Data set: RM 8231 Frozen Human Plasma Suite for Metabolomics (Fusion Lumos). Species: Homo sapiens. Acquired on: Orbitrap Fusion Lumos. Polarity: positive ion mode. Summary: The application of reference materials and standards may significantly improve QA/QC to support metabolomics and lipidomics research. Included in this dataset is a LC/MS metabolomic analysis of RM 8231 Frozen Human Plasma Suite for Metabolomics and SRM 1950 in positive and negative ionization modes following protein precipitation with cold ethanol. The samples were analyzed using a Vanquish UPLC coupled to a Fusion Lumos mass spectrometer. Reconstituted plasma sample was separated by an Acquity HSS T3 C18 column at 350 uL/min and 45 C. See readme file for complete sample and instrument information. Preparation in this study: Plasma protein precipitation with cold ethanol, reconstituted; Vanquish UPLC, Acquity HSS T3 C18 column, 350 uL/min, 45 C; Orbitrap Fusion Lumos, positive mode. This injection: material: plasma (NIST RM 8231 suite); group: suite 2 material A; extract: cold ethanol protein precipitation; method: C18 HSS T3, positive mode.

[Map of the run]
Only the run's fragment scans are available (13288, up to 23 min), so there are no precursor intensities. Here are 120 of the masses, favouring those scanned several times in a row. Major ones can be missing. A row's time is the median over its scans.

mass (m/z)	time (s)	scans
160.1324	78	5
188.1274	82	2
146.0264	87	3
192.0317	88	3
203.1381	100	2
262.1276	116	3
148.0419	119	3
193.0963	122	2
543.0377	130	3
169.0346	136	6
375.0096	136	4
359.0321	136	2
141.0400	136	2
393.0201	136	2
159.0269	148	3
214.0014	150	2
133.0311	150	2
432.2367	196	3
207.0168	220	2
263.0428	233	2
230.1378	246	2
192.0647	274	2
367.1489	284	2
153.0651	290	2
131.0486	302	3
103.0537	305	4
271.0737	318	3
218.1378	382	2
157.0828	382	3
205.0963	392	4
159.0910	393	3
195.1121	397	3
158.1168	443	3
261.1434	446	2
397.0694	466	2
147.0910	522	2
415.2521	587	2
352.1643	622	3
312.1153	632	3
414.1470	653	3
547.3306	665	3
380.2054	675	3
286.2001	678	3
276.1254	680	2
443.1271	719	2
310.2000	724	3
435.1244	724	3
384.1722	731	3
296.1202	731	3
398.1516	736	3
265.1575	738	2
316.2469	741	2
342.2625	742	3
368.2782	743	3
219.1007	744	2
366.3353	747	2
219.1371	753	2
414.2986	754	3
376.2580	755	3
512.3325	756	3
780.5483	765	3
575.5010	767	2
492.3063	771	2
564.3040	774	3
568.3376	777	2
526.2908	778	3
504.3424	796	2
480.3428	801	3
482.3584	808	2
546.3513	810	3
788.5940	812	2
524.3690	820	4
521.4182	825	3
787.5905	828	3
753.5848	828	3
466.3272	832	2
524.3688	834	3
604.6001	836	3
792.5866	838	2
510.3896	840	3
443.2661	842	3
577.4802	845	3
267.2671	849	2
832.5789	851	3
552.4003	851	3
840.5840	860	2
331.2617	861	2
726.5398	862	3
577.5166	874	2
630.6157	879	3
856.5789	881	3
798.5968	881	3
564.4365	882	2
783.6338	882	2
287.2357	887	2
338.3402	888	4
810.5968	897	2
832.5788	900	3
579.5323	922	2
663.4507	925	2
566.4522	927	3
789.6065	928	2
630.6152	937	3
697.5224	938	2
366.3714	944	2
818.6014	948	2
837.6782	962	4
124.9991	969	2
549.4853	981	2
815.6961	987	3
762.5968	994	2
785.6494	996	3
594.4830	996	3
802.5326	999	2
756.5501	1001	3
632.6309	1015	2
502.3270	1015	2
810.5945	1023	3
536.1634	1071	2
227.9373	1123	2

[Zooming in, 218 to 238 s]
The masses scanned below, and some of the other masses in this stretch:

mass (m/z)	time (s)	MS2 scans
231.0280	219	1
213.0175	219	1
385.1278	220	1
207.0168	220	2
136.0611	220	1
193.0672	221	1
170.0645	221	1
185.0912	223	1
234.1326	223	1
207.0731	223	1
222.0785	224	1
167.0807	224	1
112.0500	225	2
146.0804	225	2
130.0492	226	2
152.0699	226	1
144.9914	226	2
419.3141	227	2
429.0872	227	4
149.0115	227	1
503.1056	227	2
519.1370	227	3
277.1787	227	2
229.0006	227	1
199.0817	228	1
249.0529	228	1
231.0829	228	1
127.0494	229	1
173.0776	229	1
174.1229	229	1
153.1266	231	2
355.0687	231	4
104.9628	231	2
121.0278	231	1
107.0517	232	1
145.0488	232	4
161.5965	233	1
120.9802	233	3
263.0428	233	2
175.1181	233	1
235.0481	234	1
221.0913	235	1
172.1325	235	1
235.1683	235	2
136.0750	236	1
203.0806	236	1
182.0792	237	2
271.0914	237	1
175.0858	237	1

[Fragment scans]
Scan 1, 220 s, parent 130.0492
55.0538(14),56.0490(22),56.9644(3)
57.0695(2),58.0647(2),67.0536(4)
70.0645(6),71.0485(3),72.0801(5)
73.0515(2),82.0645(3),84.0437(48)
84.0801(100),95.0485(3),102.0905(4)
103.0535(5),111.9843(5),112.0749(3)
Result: Likely formula C5H7NO3 ([M+H]+, ion C5H8NO3+).

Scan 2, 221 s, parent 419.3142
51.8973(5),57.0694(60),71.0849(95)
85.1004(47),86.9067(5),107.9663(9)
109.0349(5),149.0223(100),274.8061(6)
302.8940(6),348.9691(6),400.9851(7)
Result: Formula candidates: C26H43O4+, score 0.73. The first would be C26H42O4 as [M+H]+. Under C26H43O4+: fragment formulas: 149.0223 C8H5O3+, 85.1004 C6H13+, 71.0849 C5H11+, 57.0694 C4H9+. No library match.

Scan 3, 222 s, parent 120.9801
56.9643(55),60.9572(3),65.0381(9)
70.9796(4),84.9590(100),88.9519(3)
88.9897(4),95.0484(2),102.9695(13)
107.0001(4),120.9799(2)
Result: Reads as calcium adduct ion (CaCH5O4+).

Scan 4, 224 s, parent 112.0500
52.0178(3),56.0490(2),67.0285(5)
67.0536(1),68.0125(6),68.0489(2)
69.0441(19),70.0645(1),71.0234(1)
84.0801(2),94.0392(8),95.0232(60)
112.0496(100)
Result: Putatively Cytosine (C4H5N3O, [M+H]+): N=c1ccnc(O)[nH]1.
Peaks:
112.0496: C4H6N3O+ precursor
95.0232: C4H3N2O+ (loss of NH3)
94.0392: C4H4N3+ (loss of H2O)
71.0234: C2H3N2O+ (loss of C2H3N)
69.0441: C3H5N2+ (loss of HNCO)
68.0125: C3H2NO+ (loss of CH4N2)
67.0285: C3H3N2+ (loss of CH3NO)

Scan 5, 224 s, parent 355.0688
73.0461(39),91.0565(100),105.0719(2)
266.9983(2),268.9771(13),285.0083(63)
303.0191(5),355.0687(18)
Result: Likely siloxane background ion.

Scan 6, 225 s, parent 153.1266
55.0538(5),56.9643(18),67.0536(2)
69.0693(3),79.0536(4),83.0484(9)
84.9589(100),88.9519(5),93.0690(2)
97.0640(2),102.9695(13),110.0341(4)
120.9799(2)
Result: Likely formula C10H16O ([M+H]+, ion C10H17O+). Some main peaks are unassigned, so the spectrum may be mixed.

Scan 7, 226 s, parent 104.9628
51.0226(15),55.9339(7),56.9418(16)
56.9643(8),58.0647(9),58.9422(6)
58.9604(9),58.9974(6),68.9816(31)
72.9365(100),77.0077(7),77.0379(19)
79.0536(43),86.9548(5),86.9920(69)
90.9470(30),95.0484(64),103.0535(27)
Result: Neutral losses: CH4O to 72.9365. Formula: undetermined. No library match.

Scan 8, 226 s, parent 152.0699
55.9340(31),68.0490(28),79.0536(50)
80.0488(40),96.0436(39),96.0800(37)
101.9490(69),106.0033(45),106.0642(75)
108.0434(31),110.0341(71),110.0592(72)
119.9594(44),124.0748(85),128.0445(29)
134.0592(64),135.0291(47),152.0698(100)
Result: Ion formula C8H10NO2+; adduct and structure open.
Peaks:
152.0698: C8H10NO2+ precursor
134.0592: C8H8NO+ (loss of H2O)
124.0748: C7H10NO+ (loss of CO)
110.0592: C6H8NO+ (loss of C2H2O)
108.0434: C6H6NO+ (loss of C2H4O)
106.0642: C7H8N+ (loss of CH2O2)
96.0800: C6H10N+ (loss of C2O2)
96.0436: C5H6NO+ (loss of C3H4O)
80.0488: C5H6N+ (loss of C3H4O2)
79.0536: C6H7+ (loss of C2H3NO2)
68.0490: C4H6N+ (loss of C4H4O2)

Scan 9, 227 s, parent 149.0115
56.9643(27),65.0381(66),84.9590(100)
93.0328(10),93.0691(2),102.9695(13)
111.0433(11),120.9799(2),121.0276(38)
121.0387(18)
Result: Neutral losses: C2H6O to 102.9695. Formula: undetermined. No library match.

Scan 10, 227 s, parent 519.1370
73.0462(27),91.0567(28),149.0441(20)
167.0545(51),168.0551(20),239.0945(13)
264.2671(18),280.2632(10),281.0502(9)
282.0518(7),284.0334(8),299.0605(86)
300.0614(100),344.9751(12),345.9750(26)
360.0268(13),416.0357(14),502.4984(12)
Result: Likely siloxane background ion. This scan alone may not settle the call.

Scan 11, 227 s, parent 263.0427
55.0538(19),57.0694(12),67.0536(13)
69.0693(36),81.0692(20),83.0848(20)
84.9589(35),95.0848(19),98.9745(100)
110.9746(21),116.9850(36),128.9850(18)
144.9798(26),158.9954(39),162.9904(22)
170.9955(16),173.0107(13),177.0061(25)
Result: Reads as calcium adduct ion (CaC8H15O7+).

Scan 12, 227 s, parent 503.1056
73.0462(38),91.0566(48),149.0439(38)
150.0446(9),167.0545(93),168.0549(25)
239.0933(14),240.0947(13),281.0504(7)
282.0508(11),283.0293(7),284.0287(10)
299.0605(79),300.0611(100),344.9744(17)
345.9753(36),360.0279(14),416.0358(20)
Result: Likely siloxane background ion.

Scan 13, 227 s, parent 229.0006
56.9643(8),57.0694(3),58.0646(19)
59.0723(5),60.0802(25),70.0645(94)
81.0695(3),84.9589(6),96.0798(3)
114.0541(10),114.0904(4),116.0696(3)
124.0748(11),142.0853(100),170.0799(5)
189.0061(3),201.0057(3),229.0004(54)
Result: Formula: undetermined. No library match.

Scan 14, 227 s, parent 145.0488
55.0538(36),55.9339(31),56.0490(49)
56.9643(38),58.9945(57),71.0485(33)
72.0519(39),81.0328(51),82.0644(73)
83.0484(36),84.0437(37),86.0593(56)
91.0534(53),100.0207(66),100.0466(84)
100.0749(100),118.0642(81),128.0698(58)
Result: Neutral losses: CH2O2 + H2O to 81.0328, C2H2O3 to 71.0485. Small ions: 91.0534 C7H7+, 84.0437 C4H6NO+, 83.0484 C5H7O+, 82.0644 C5H8N+, 81.0328 C5H5O+, 71.0485 C4H7O+, 55.0538 C4H7+. Commonly read as 91.0534 (benzyl or tropylium), 84.0437 (glutamate or glutamine fragment), though other structures fit. Formula: undetermined. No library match.

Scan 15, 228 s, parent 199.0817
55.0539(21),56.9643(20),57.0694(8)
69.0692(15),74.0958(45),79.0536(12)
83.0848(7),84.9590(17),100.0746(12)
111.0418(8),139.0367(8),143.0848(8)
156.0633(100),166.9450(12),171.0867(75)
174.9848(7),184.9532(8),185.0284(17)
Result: Tentative composition C7H11N4O3+. Another ion of the same compound would help confirm this.
Peaks:
171.0867: C6H11N4O2+ (loss of CO)
156.0633: C5H8N4O2+•
100.0746: C5H10NO+ (loss of C2HN3O2)
69.0692: C5H9+
57.0694: C4H9+
55.0539: C4H7+

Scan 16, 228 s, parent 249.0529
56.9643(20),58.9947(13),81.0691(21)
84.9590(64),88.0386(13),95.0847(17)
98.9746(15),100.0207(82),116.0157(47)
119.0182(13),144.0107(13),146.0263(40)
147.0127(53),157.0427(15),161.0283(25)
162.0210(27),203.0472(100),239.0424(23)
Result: Likely formula C8H12N2O5S ([M+H]+, ion C8H13N2O5S+).
Candidates for C8H12N2O5S [M+H]+, with the chance of each:
CC1(C(=O)O)NC(C(=O)NCC(=O)O)CS1 (in silico) (0.07)
O=C(O)CNC(=O)C1CSCC(C(=O)O)N1 (in silico) (0.04)
not listed (0.89)
Peaks:
203.0472: C7H11N2O3S+ (loss of CH2O2)
162.0210: C5H8NO3S+ (loss of C3H5NO2)
157.0427: C6H9N2OS+ (loss of C2H4O4)
146.0263: C5H8NO2S+
144.0107: C5H6NO2S+
116.0157: C4H6NOS+
100.0207: C4H6NS+
98.9746: H3O4S+
95.0847: C7H11+
88.0386: C3H6NO2+
81.0691: C6H9+
58.9947: C2H3S+

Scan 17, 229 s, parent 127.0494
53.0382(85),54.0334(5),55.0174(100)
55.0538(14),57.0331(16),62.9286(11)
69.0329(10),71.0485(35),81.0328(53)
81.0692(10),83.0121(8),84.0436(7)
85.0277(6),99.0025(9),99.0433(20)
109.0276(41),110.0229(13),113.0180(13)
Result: Ion formula C5H7N2O2+; adduct and structure open.
Peaks:
110.0229: C5H4NO2+ (loss of NH3)
85.0277: C4H5O2+ (loss of CH2N2)
84.0436: C4H6NO+ (loss of HNCO)
83.0121: C4H3O2+ (loss of CH4N2)
71.0485: C4H7O+ (loss of CN2O)
69.0329: C4H5O+ (loss of CH2N2O)
57.0331: C3H5O+ (loss of C2H2N2O)
55.0538: C4H7+ (loss of CN2O2)
55.0174: C3H3O+ (loss of C2H4N2O)
54.0334: C3H4N+ (loss of C2H3NO2)
53.0382: C4H5+ (loss of CH2N2O2)

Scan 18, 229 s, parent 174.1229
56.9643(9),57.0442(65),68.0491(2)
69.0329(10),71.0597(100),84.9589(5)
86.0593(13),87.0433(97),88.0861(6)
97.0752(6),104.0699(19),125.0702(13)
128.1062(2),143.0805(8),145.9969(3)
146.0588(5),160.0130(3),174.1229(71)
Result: Likely formula C7H15N3O2 ([M+H]+, ion C7H16N3O2+).
Candidates for C7H15N3O2 [M+H]+, with the chance of each:
CN=C(NC)NCCCC(=O)O (in silico) (0.21)
not listed (0.79)
Peaks:
174.1229: C7H16N3O2+ precursor
143.0805: C6H11N2O2+ (loss of CH5N)
125.0702: C6H9N2O+
104.0699: C4H10NO2+ (loss of C3H6N2)
97.0752: C5H9N2+ (loss of C2H7NO2)
88.0861: C3H10N3+ (loss of C4H6O2)
87.0433: C4H7O2+ (loss of C3H9N3)
86.0593: C4H8NO+ (loss of C3H8N2O)
71.0597: C3H7N2+
69.0329: C4H5O+
57.0442: C2H5N2+

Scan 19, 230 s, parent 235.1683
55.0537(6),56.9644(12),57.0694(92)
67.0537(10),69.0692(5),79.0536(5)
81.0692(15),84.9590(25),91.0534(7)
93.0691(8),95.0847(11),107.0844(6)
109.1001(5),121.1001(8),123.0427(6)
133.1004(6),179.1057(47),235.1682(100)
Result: Ion formula C15H23O2+; adduct and structure open. Possibly formed in the source.
Peaks:
235.1682: C15H23O2+ precursor
179.1057: C11H15O2+ (loss of C4H8)
133.1004: C10H13+
123.0427: C7H7O2+
121.1001: C9H13+
109.1001: C8H13+
107.0844: C8H11+
95.0847: C7H11+
93.0691: C7H9+
91.0534: C7H7+
81.0692: C6H9+
79.0536: C6H7+
69.0692: C5H9+
67.0537: C5H7+
57.0694: C4H9+
55.0537: C4H7+

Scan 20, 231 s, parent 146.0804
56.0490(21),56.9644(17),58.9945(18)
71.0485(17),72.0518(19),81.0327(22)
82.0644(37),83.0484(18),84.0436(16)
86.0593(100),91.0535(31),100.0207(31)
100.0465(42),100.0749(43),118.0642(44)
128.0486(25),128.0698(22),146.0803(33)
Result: Ion formula C6H12NO3+; adduct and structure open.
Peaks:
146.0803: C6H12NO3+ precursor
128.0698: C6H10NO2+ (loss of H2O)
100.0749: C5H10NO+ (loss of CH2O2)
86.0593: C4H8NO+ (loss of C2H4O2)
84.0436: C4H6NO+ (loss of C2H6O2)
83.0484: C5H7O+ (loss of CH5NO2)
82.0644: C5H8N+ (loss of CH2O2 + H2O)
81.0327: C5H5O+
71.0485: C4H7O+ (loss of C2H5NO2)
56.0490: C3H6N+ (loss of C3H6O3)

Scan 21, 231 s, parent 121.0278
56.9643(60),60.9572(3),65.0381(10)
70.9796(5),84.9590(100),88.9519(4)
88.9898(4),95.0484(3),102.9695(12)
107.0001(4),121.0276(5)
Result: Reads as calcium adduct ion (CaCH9N2O2+).

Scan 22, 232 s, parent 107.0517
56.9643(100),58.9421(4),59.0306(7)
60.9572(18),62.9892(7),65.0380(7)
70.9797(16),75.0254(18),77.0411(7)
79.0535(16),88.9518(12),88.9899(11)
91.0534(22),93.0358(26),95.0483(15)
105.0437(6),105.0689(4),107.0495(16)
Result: Tentative composition C4H11OS+. The call may need more than this one scan. Some main peaks are unassigned, so the spectrum may be mixed.

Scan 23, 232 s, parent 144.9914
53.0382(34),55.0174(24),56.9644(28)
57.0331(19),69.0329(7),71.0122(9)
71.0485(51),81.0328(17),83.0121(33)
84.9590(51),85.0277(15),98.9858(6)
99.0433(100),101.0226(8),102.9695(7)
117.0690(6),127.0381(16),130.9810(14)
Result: Small ions: 83.0121 C4H3O2+, 71.0122 C3H3O2+. Formula: undetermined. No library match.

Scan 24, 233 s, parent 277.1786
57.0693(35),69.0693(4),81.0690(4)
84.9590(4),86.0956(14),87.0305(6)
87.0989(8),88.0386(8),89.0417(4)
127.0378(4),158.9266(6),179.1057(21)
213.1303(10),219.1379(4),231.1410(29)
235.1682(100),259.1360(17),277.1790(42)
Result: Neutral losses: C2H2O to 235.1682. Small ions: 86.0956 C5H12N+, 57.0693 C4H9+. Formula: undetermined. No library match.

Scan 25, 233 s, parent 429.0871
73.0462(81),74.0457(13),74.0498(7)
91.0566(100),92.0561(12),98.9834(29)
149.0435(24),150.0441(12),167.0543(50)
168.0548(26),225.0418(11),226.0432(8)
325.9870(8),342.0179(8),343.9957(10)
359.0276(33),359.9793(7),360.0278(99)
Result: Likely siloxane background ion. This scan alone may not settle the call.

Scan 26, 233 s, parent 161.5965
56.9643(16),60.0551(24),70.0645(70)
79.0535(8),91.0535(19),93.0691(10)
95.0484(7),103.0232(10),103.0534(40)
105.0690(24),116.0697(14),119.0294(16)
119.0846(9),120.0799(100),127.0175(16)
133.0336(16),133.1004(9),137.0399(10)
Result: Formula: undetermined. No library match.

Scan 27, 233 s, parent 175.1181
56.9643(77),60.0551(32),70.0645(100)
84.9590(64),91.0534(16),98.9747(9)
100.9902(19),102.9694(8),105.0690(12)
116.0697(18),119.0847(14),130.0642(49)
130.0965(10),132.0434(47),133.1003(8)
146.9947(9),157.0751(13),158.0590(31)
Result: Ion formula C6H15N4O2+; adduct and structure open. This scan alone may not settle the call. Some main peaks are unassigned, so the spectrum may be mixed.

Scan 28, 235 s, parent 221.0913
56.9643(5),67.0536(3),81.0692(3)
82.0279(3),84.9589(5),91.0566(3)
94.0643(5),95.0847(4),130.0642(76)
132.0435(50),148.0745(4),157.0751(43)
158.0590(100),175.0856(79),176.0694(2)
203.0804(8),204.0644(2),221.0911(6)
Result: Likely formula C11H12N2O3 ([M+H]+, ion C11H13N2O3+).
Candidates for C11H12N2O3 [M+H]+, with the chance of each:
Oxindolylalanine, NC(CC1C(=O)Nc2ccccc21)C(=O)O (0.49)
O=C(O)C1CC2c3ccccc3NOC2N1 (0.04)
2-(3-amino-2-oxo-3,4-dihydro-1H-quinolin-4-yl)acetic acid, NC1C(=O)Nc2ccccc2C1CC(=O)O (0.04)
O=C(O)C1CC2(O)c3ccccc3NC2N1 (0.03)
not listed (0.40)
Peaks:
221.0911: C11H13N2O3+ precursor
203.0804: C11H11N2O2+ (loss of H2O)
175.0856: C10H11N2O+ (loss of CH2O2)
158.0590: C10H8NO+ (loss of CH5NO2)
157.0751: C10H9N2+ (loss of CH2O2 + H2O)
132.0435: C8H6NO+ (loss of C3H7NO2)
130.0642: C9H8N+ (loss of C2H5NO3)
94.0643: C6H8N+

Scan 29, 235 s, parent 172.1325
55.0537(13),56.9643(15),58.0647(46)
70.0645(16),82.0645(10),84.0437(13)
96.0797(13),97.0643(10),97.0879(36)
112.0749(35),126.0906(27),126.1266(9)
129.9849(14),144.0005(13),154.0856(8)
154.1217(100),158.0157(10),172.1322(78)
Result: Ion formula C9H18NO2+; adduct and structure open.
Peaks:
172.1322: C9H18NO2+ precursor
154.1217: C9H16NO+ (loss of H2O)
126.1266: C8H16N+ (loss of CH2O2)
126.0906: C7H12NO+ (loss of C2H6O)
112.0749: C6H10NO+ (loss of C3H8O)
97.0643: C6H9O+ (loss of C3H9NO)
96.0797: C6H10N+ (loss of C3H8O2)
84.0437: C4H6NO+ (loss of C5H12O)
82.0645: C5H8N+ (loss of C4H10O2)
70.0645: C4H8N+
58.0647: C3H8N+
55.0537: C4H7+

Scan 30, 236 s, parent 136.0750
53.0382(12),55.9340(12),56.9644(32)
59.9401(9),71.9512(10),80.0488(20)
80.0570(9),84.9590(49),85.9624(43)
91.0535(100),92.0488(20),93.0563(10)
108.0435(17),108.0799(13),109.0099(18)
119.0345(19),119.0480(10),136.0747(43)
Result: Ion formula C8H10NO+; adduct and structure open.
Peaks:
136.0747: C8H10NO+ precursor
119.0480: C8H7O+ (loss of NH3)
108.0799: C7H10N+ (loss of CO)
108.0435: C6H6NO+ (loss of C2H4)
92.0488: C6H6N+ (loss of C2H4O)
91.0535: C7H7+ (loss of CH3NO)
80.0488: C5H6N+ (loss of C3H4O)
53.0382: C4H5+ (loss of C4H5NO)

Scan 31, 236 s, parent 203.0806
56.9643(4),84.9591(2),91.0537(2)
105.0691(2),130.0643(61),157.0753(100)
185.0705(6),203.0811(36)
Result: Comes out with scan 28, and the two masses fit one molecule, C11H12N2O3, as [M+H]+ there and [M+H-H2O]+ here. That would make the ion C11H11N2O2+.
Peaks:
203.0811: C11H11N2O2+ precursor
185.0705: C11H9N2O+ (loss of H2O)
157.0753: C10H9N2+ (loss of CH2O2)
130.0643: C9H8N+ (loss of C2H3NO2)

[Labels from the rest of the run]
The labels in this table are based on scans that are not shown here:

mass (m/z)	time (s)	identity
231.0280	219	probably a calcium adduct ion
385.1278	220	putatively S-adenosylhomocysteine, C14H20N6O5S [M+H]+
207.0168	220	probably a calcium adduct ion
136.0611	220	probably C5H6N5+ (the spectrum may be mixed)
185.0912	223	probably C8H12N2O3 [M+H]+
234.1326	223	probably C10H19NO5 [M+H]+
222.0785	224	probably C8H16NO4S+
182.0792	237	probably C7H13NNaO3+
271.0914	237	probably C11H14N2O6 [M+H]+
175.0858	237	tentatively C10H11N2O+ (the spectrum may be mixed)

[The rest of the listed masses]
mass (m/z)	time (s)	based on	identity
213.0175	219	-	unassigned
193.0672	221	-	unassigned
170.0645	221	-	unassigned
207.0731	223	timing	probably [M+Na]+ of the molecule that gives 185.0912 (C8H12N2O3)
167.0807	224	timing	probably [M+H-H2O]+ of the molecule that gives 185.0912 (C8H12N2O3)
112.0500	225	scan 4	putatively Cytosine, C4H5N3O [M+H]+
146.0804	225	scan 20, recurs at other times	C6H12NO3+ (perhaps background, or a peak's tail)
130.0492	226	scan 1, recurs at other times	probably C5H7NO3 [M+H]+ (perhaps background, or a peak's tail)
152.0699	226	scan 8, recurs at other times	C8H10NO2+ (perhaps background, or a peak's tail)
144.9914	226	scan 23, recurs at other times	unassigned (perhaps background, or a peak's tail)
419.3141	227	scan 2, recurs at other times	unassigned (perhaps background, or a peak's tail)
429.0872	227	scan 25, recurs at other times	probably a siloxane background ion (perhaps background, or a peak's tail)
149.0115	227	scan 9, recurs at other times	unassigned (perhaps background, or a peak's tail)
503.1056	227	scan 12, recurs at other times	probably a siloxane background ion (perhaps background, or a peak's tail)
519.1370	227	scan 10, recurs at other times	probably a siloxane background ion (perhaps background, or a peak's tail)
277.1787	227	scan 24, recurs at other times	unassigned (perhaps background, or a peak's tail)
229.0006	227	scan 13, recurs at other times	unassigned (perhaps background, or a peak's tail)
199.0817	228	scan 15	tentatively C7H11N4O3+
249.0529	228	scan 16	probably C8H12N2O5S [M+H]+
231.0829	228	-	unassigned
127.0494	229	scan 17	C5H7N2O2+
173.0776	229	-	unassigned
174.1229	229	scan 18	probably C7H15N3O2 [M+H]+
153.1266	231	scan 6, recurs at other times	probably C10H16O [M+H]+ (the spectrum may be mixed) (perhaps background, or a peak's tail)
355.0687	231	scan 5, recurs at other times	probably a siloxane background ion (perhaps background, or a peak's tail)
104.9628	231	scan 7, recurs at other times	unassigned (perhaps background, or a peak's tail)
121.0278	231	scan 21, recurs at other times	probably a calcium adduct ion (perhaps background, or a peak's tail)
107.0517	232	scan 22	tentatively C4H11OS+ (the spectrum may be mixed)
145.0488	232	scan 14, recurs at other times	unassigned (perhaps background, or a peak's tail)
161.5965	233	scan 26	unassigned
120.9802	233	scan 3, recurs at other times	probably a calcium adduct ion (perhaps background, or a peak's tail)
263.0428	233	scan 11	probably a calcium adduct ion
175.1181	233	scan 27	probably C6H15N4O2+ (the spectrum may be mixed)
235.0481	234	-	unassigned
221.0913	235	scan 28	probably C11H12N2O3 [M+H]+
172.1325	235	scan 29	C9H18NO2+
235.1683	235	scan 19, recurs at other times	C15H23O2+ (perhaps background, or a peak's tail)
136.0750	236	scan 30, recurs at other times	C8H10NO+ (perhaps background, or a peak's tail)
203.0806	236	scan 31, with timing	probably [M+H-H2O]+ of the molecule that gives 221.0913 (C11H12N2O3)

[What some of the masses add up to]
- At 223 s, 3 masses probably come from one molecule, C8H12N2O3: 185.0912 [M+H]+, 207.0731 [M+Na]+ and 167.0807 [M+H-H2O]+.
- At 235 s, 2 masses probably come from one molecule, C11H12N2O3: 221.0913 [M+H]+ and 203.0806 [M+H-H2O]+.